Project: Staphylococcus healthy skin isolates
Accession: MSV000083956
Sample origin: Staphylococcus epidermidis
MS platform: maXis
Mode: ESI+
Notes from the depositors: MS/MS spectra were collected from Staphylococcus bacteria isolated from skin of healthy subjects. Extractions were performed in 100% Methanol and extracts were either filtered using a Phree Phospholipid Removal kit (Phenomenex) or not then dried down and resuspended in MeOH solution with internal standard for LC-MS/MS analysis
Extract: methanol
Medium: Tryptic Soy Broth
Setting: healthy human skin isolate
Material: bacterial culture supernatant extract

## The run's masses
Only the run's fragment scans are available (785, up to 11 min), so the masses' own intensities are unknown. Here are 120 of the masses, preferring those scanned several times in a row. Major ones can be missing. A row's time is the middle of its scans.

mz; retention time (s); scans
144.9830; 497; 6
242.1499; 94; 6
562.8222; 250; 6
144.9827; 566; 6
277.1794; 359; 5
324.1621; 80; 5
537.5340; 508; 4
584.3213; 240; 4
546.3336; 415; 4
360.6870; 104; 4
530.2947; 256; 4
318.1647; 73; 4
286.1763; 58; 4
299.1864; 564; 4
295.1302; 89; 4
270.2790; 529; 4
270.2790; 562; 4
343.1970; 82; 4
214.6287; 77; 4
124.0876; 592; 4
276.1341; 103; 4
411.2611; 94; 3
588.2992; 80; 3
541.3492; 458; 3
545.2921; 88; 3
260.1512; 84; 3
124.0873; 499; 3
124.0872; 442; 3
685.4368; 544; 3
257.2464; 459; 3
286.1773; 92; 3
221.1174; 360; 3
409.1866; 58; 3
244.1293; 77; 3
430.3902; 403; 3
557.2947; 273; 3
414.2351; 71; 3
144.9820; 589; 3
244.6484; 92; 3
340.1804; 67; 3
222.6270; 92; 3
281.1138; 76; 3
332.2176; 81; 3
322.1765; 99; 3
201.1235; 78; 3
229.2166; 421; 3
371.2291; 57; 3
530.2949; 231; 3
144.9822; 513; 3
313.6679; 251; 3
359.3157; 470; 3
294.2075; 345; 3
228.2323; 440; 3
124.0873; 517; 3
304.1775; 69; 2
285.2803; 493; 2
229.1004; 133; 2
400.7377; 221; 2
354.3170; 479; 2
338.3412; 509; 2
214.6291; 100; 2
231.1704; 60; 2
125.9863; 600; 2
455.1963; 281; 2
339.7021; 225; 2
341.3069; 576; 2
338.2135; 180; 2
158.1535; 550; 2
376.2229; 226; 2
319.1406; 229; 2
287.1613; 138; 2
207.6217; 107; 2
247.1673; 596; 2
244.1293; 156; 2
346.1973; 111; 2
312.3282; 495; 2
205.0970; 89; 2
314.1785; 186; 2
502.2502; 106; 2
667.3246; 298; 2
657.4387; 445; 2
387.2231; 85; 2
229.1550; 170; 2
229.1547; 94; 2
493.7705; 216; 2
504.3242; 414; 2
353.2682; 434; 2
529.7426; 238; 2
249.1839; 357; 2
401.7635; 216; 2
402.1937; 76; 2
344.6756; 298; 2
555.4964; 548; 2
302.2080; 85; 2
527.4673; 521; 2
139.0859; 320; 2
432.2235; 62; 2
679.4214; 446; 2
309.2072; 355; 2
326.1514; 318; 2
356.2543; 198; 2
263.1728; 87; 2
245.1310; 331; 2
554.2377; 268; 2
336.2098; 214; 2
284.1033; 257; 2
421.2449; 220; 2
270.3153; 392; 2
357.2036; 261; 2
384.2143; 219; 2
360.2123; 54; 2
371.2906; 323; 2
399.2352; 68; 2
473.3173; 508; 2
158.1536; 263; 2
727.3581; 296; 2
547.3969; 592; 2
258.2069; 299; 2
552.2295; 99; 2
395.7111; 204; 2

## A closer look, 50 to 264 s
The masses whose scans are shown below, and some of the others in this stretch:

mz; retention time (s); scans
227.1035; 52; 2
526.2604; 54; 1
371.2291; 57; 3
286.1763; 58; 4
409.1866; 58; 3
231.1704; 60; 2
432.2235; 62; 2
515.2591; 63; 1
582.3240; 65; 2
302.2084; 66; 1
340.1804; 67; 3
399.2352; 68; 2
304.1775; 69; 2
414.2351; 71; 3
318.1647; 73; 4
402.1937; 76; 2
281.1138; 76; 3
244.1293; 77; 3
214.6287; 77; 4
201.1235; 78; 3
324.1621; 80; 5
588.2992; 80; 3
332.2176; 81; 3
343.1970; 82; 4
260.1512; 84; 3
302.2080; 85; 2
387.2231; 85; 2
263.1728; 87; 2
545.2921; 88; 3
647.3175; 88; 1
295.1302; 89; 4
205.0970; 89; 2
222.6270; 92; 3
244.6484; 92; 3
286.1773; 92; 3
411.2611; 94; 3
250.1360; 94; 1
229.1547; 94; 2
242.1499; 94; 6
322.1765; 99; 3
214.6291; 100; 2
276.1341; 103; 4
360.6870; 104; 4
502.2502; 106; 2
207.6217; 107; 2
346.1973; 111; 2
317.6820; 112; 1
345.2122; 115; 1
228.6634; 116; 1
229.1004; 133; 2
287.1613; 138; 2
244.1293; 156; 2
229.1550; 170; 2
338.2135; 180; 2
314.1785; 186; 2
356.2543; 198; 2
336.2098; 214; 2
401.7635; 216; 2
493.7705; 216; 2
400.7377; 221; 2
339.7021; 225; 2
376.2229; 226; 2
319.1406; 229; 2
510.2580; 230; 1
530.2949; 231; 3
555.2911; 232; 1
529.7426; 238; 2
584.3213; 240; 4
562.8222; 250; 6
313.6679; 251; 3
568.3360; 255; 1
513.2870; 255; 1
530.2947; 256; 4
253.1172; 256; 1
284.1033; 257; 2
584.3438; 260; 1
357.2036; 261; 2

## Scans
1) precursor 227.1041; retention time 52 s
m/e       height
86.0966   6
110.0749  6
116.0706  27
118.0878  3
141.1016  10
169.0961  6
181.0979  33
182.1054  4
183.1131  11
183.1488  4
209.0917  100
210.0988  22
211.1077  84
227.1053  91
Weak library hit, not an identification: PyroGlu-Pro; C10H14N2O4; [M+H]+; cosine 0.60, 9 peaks. Candidate ion formulas, none certain: C10H15N2O4+ 0.73. The first would be C10H14N2O4 as [M+H]+. Under C10H15N2O4+: peaks explained: 209.0917 C10H13N2O3+, 183.1131 C9H15N2O2+, 181.0979 C9H13N2O2+, 169.0961 C8H13N2O2+, 141.1016 C7H13N2O+, 116.0706 C5H10NO2+, 86.0966 C5H12N+. Losses from the precursor: CO2 to 183.1131, CH2O2 to 181.0979.

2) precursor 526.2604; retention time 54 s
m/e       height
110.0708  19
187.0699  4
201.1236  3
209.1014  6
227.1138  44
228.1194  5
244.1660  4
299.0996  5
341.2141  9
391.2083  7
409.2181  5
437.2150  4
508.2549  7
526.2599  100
Tentatively CC(C)CC(NC(=O)CNC(=O)C(N)CCC(=O)O)C(=O)NC(Cc1cnc[nH]1)C(=O)NC(C)C(=O)O or a related isomer (C22H35N7O8, [M+H]+). Estimated probability 0.52. Likely class: Polypeptides.
Peaks:
  m/z 110.0708 C5H8N3+
  m/z 187.0699 C7H11N2O4+
  m/z 201.1236 C9H17N2O3+
  m/z 244.1660 C11H22N3O3+
  m/z 299.0996 C11H15N4O6+
  m/z 409.2181 C18H29N6O5+
  m/z 437.2150 C19H29N6O6+ loss of C3H7NO2
  m/z 508.2549 C22H34N7O7+ loss of H2O
  m/z 526.2599 C22H36N7O8+ (precursor)
Possible structures for C22H35N7O8 [M+H]+ (probability):
  0.24 CC(C)CC(NC(=O)CNC(=O)C(N)CCC(=O)O)C(=O)NC(Cc1cnc[nH]1)C(=O)NC(C)C(=O)O
  0.03 CCC(C)C(NC(=O)CNC(=O)C(N)CCC(=O)O)C(=O)NC(Cc1cnc[nH]1)C(=O)NC(C)C(=O)O (in silico)
  0.73 not listed

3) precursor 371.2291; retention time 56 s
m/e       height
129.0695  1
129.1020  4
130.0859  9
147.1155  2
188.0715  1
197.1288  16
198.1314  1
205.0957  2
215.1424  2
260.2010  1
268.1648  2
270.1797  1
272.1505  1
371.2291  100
Tentative composition C17H31N4O5+. This scan alone may not settle the call. Estimated probability 0.78.
Peaks:
  m/z 129.0695 C10H9+
  m/z 129.1020 C6H13N2O+
  m/z 130.0859 C6H12NO2+
  m/z 147.1155 C11H15+
  m/z 188.0715 C11H10NO2+
  m/z 197.1288 C10H17N2O2+
  m/z 215.1424 C15H19O+
  m/z 268.1648 C13H22N3O3+
  m/z 270.1797 C13H24N3O3+
  m/z 272.1505 C13H22NO5+ loss of C4H9N3
  m/z 371.2291 C17H31N4O5+ (precursor)

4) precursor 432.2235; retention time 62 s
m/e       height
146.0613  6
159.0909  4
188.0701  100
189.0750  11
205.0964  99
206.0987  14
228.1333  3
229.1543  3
Tentatively CC(C)CC(NC(=O)C(N)CC(N)=O)C(=O)NC(Cc1c[nH]c2ccccc12)C(=O)O or a related isomer (C21H29N5O5, [M+H]+). Estimated probability 0.52.
Peaks:
  m/z 146.0613 C9H8NO+
  m/z 188.0701 C11H10NO2+
  m/z 205.0964 C11H13N2O2+
Possible structures for C21H29N5O5 [M+H]+ (probability):
  0.23 CC(C)CC(NC(=O)C(N)CC(N)=O)C(=O)NC(Cc1c[nH]c2ccccc12)C(=O)O
  0.07 CCC(C)C(NC(=O)C(N)CC(N)=O)C(=O)NC(Cc1c[nH]c2ccccc12)C(=O)O
  0.70 not listed

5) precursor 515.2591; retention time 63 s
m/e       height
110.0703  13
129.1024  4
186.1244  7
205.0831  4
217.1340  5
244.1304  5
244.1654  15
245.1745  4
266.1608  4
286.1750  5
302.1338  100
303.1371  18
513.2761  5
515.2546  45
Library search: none. No confident formula.

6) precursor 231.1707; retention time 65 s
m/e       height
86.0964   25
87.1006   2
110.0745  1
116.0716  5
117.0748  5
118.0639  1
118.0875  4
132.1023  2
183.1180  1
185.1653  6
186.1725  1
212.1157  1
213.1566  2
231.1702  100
Ion C11H23N2O3+, likely [M+H]+ of C11H22N2O3; structure open. Estimated probability 0.97.
Peaks:
  m/z 86.0964 C5H12N+
  m/z 116.0716 C5H10NO2+
  m/z 118.0875 C5H12NO2+
  m/z 132.1023 C6H14NO2+ loss of C5H9NO
  m/z 185.1653 C10H21N2O+ loss of CH2O2
  m/z 231.1702 C11H23N2O3+ (precursor)

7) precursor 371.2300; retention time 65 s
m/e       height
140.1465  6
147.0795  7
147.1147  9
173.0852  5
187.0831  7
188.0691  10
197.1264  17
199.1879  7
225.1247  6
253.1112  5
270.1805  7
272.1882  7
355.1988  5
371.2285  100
Tentative composition C17H31N4O5+. This scan alone may not settle the call. Estimated probability 0.55.
Peaks:
  m/z 147.0795 C10H11O+
  m/z 147.1147 C11H15+
  m/z 187.0831 C6H11N4O3+
  m/z 188.0691 C11H10NO2+
  m/z 270.1805 C13H24N3O3+
  m/z 272.1882 C14H26NO4+ loss of C3H5N3O
  m/z 355.1988 C16H27N4O5+ loss of CH4
  m/z 371.2285 C17H31N4O5+ (precursor)

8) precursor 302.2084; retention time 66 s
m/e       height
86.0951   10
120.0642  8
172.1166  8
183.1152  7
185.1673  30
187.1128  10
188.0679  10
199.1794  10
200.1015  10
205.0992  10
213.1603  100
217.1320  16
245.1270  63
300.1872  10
Tentative composition C14H28N3O4+. Estimated probability 0.68.
Peaks:
  m/z 86.0951 C5H12N+
  m/z 120.0642 C4H10NO3+
  m/z 187.1128 C13H15O+
  m/z 188.0679 C6H10N3O4+
  m/z 199.1794 C11H23N2O+
  m/z 200.1015 C8H14N3O3+
  m/z 213.1603 C11H21N2O2+ loss of C3H7NO2
  m/z 217.1320 C13H17N2O+

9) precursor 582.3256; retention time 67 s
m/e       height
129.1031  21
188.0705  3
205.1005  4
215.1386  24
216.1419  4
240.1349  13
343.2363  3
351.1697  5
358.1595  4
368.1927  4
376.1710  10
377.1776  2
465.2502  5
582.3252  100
Ion C26H44N7O8+, likely [M+H]+ of C26H43N7O8; structure open. This scan alone may not settle the call. Estimated probability 0.78.
Peaks:
  m/z 129.1031 C6H13N2O+
  m/z 188.0705 C11H10NO2+
  m/z 205.1005 C16H13+
  m/z 215.1386 C10H19N2O3+
  m/z 240.1349 C11H18N3O3+
  m/z 351.1697 C16H23N4O5+
  m/z 358.1595 C15H24N3O7+
  m/z 582.3252 C26H44N7O8+ (precursor)
Possible structures for C26H43N7O8 [M+H]+ (probability):
  0.11 CC(C)C(NC(=O)C1CCCN1C(=O)C(CCCCN)NC(=O)C(CCC(N)=O)NC(=O)C1CCC(=O)N1)C(=O)O (in silico)
  0.89 not listed

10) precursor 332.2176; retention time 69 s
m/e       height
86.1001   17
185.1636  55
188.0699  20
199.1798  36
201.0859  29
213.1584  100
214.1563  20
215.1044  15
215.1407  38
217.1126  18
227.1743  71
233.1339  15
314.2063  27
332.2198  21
Ion C15H30N3O5+, likely [M+H]+ of C15H29N3O5; structure open. This scan alone may not settle the call. Estimated probability 0.77.
Peaks:
  m/z 185.1636 C10H21N2O+
  m/z 199.1798 C11H23N2O+
  m/z 201.0859 C8H13N2O4+
  m/z 213.1584 C11H21N2O2+
  m/z 227.1743 C12H23N2O2+
  m/z 314.2063 C15H28N3O4+ loss of H2O
  m/z 332.2198 C15H30N3O5+ (precursor)
Possible structures for C15H29N3O5 [M+H]+ (probability):
  0.11 Leu-Val-Thr, CC(C)CC(N)C(=O)NC(C(=O)NC(C(=O)O)C(C)O)C(C)C
  0.06 Ile-Val-Thr, CCC(C)C(N)C(=O)NC(C(=O)NC(C(=O)O)C(C)O)C(C)C
  0.83 not listed

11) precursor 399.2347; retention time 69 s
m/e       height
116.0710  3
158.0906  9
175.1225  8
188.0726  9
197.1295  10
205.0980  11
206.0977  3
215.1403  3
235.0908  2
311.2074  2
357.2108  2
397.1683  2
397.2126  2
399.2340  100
Tentative composition C17H31N6O5+. The call may need more than this one scan. Estimated probability 0.61.
Peaks:
  m/z 116.0710 C5H10NO2+
  m/z 175.1225 C11H15N2+
  m/z 197.1295 C10H17N2O2+
  m/z 205.0980 C11H13N2O2+
  m/z 311.2074 C15H27N4O3+ loss of C2H4N2O2
  m/z 357.2108 C16H29N4O5+ loss of CH2N2
  m/z 399.2340 C17H31N6O5+ (precursor)

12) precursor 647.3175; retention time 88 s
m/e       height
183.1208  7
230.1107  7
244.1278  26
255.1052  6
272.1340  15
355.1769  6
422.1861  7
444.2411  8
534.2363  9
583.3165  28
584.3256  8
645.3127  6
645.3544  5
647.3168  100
Tentative composition C26H47N8O9S+. This scan alone may not settle the call. Estimated probability 0.79.

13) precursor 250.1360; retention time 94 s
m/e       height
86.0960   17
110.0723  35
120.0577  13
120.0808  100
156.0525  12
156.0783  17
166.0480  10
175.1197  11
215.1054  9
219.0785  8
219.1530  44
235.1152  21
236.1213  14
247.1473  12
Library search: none. No confident formula. By mass alone: 86.0960 C5H12N+. Commonly read as 86.0960 (leucine or isoleucine immonium), though other structures fit.

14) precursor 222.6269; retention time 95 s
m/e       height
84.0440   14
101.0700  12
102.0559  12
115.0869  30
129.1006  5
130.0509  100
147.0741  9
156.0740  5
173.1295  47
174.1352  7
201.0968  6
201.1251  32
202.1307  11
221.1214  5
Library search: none. No confident formula.

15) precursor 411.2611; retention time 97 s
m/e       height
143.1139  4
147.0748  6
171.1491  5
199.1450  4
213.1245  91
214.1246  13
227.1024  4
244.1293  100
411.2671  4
Likely CC(C)C(N)C(=O)NC(C(=O)N1CCCC1C(=O)N1CCCC1C(=O)O)C(C)C or a close isomer (C20H34N4O5, [M+H]+). Estimated probability 0.73.
Peaks:
  m/z 147.0748 C5H11N2O3+
  m/z 171.1491 C9H19N2O+
  m/z 213.1245 C10H17N2O3+
  m/z 214.1246 C14H16NO+
  m/z 227.1024 C10H15N2O4+
  m/z 244.1293 C10H18N3O4+

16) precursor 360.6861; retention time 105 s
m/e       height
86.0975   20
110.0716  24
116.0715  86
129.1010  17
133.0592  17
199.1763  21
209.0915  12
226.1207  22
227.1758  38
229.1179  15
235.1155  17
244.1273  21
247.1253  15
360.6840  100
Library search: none. No confident formula. By mass alone: 116.0715 C5H10NO2+, 86.0975 C5H12N+. Commonly read as 86.0975 (leucine or isoleucine immonium), though other structures fit.

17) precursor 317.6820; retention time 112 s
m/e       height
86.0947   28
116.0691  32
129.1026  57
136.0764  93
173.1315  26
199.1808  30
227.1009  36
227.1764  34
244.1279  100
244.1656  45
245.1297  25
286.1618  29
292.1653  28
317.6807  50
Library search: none. No confident formula. By mass alone: 116.0691 C5H10NO2+, 86.0947 C5H12N+. Commonly read as 86.0947 (leucine or isoleucine immonium), though other structures fit.

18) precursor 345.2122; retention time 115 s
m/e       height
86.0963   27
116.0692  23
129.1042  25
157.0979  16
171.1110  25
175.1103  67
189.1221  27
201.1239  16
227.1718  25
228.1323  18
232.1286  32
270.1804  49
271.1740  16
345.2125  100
Tentative composition C15H29N4O5+. Estimated probability 0.57.
Peaks:
  m/z 86.0963 C5H12N+
  m/z 157.0979 C7H13N2O2+
  m/z 171.1110 C8H15N2O2+
  m/z 175.1103 C12H15O+
  m/z 189.1221 C8H17N2O3+
  m/z 201.1239 C9H17N2O3+
  m/z 228.1323 C10H18N3O3+
  m/z 232.1286 C9H18N3O4+
  m/z 270.1804 C13H24N3O3+ loss of C2H5NO2
  m/z 271.1740 C12H23N4O3+ loss of C3H6O2
  m/z 345.2125 C15H29N4O5+ (precursor)

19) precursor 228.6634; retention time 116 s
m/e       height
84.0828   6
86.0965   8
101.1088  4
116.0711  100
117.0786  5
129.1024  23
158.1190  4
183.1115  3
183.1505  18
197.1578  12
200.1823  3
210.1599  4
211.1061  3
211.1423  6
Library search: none. No confident formula.

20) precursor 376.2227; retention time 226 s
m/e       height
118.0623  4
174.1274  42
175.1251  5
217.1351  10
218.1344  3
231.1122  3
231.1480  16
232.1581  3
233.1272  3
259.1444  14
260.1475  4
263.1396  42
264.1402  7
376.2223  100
Tentative composition C20H30N3O4+. Estimated probability 0.88.
Peaks:
  m/z 174.1274 C12H16N+
  m/z 217.1351 C13H17N2O+
  m/z 231.1122 C13H15N2O2+
  m/z 231.1480 C14H19N2O+
  m/z 233.1272 C13H17N2O2+
  m/z 259.1444 C15H19N2O2+
  m/z 376.2223 C20H30N3O4+ (precursor)

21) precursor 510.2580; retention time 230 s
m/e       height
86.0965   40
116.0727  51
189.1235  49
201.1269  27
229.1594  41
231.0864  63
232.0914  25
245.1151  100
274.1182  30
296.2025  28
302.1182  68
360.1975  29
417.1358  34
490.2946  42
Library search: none. No confident formula. By mass alone: 86.0965 C5H12N+. Commonly read as 86.0965 (leucine or isoleucine immonium), though other structures fit.

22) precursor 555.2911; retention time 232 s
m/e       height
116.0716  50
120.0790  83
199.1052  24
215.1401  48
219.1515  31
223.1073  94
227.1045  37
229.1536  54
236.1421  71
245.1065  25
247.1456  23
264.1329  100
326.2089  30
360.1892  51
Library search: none. No confident formula. By mass alone: 116.0716 C5H10NO2+.

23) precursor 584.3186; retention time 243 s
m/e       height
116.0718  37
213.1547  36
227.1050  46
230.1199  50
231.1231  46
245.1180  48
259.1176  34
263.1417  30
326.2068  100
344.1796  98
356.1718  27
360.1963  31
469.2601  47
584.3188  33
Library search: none. No confident formula. By mass alone: 116.0718 C5H10NO2+.

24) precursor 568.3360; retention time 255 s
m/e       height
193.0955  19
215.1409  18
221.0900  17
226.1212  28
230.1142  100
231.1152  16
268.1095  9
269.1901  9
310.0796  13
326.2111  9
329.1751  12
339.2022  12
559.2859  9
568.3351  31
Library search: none. Candidate ion formulas, none certain: C30H51NO7P+ 0.12.

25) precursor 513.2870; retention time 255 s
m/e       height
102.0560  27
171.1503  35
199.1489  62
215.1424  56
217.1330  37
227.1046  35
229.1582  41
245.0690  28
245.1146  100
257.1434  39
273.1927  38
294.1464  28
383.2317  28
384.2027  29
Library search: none. No confident formula. By mass alone: 102.0560 C4H8NO2+.

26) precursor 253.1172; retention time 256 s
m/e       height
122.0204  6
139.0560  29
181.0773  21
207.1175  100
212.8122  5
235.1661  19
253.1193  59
Tentative composition C12H17N2O4+. This scan alone may not settle the call. Some main peaks are unassigned, so the spectrum may be mixed.

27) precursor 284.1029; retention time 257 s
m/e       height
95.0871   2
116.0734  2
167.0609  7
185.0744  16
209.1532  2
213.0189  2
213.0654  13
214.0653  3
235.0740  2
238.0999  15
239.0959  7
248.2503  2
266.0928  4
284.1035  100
Ion C15H14N3O3+, likely [M+H]+ of C15H13N3O3; structure open. Estimated probability 0.92.
Peaks:
  m/z 167.0609 C11H7N2+
  m/z 213.0654 C12H9N2O2+ loss of C3H5NO
  m/z 238.0999 C14H12N3O+ loss of CH2O2
  m/z 266.0928 C15H12N3O2+ loss of H2O
  m/z 284.1035 C15H14N3O3+ (precursor)
Possible structures for C15H13N3O3 [M+H]+ (probability):
  0.29 2-(9H-pyrido[3,4-b]indole-3-carbonylamino)propanoic acid, CC(NC(=O)c1cc2c(cn1)[nH]c1ccccc12)C(=O)O
  0.15 CC(NC(=O)c1nccc2c1[nH]c1ccccc12)C(=O)O (in silico)
  0.56 not listed

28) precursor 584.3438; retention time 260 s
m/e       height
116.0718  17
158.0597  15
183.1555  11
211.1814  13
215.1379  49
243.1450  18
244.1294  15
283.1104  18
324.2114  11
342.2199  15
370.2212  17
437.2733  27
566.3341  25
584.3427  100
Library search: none. No confident formula. Losses from the precursor: H2O to 566.3341. By mass alone: 116.0718 C5H10NO2+.

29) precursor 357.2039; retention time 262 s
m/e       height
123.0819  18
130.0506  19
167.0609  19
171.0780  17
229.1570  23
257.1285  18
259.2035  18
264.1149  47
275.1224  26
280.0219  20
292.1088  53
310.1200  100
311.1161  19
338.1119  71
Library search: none. No confident formula. By mass alone: 123.0819 C8H11O+.

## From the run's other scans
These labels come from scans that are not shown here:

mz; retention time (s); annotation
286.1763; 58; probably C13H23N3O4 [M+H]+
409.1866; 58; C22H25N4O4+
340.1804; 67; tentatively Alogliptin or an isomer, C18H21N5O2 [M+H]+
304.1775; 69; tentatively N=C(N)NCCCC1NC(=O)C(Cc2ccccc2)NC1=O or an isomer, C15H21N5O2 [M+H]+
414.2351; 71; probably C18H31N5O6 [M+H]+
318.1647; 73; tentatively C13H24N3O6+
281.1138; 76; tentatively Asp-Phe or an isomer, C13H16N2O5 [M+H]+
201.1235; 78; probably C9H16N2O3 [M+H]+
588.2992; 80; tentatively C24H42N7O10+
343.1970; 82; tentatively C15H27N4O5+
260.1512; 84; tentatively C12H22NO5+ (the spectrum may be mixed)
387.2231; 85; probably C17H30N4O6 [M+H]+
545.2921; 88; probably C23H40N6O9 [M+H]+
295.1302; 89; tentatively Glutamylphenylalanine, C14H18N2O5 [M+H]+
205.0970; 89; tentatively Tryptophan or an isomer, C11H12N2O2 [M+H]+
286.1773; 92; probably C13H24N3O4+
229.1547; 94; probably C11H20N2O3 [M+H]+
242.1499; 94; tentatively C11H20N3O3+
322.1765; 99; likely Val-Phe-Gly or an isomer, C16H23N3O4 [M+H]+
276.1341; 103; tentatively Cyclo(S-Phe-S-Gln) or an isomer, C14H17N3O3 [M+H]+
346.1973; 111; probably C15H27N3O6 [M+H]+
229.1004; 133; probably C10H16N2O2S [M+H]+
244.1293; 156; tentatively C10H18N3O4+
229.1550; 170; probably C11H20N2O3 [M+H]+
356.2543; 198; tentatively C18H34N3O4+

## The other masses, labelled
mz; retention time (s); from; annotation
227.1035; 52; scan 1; not assigned
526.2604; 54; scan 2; tentatively CC(C)CC(NC(=O)CNC(=O)C(N)CCC(=O)O)C(=O)NC(Cc1cnc[nH]1)C(=O)NC(C)C(=O)O or an isomer, C22H35N7O8 [M+H]+
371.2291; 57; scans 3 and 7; tentatively C17H31N4O5+
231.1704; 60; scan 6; probably C11H22N2O3 [M+H]+
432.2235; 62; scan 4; tentatively CC(C)CC(NC(=O)C(N)CC(N)=O)C(=O)NC(Cc1c[nH]c2ccccc12)C(=O)O or an isomer, C21H29N5O5 [M+H]+
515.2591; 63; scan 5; not assigned
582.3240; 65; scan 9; probably C26H43N7O8 [M+H]+
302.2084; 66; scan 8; tentatively C14H28N3O4+
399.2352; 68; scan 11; tentatively C17H31N6O5+
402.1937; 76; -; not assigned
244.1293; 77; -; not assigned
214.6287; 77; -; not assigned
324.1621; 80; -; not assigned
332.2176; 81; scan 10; probably C15H29N3O5 [M+H]+
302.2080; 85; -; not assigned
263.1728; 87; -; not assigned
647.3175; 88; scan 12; tentatively C26H47N8O9S+
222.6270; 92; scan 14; not assigned
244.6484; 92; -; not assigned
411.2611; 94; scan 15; likely CC(C)C(N)C(=O)NC(C(=O)N1CCCC1C(=O)N1CCCC1C(=O)O)C(C)C or an isomer, C20H34N4O5 [M+H]+
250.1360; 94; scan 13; not assigned
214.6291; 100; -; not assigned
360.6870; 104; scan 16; not assigned
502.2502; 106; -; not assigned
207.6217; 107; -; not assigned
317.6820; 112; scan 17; not assigned
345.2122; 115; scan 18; tentatively C15H29N4O5+
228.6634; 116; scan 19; not assigned
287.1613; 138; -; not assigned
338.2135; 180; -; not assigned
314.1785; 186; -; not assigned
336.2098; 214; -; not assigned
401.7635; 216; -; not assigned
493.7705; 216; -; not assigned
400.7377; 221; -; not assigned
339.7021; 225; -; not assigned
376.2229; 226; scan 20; tentatively C20H30N3O4+
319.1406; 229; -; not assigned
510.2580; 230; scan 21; not assigned
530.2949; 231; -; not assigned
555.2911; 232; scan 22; not assigned
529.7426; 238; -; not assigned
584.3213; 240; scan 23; not assigned
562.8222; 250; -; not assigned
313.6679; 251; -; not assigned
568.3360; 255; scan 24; not assigned
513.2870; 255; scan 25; not assigned
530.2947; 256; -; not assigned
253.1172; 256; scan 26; tentatively C12H17N2O4+ (the spectrum may be mixed)
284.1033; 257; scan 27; probably C15H13N3O3 [M+H]+
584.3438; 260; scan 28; not assigned
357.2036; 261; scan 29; not assigned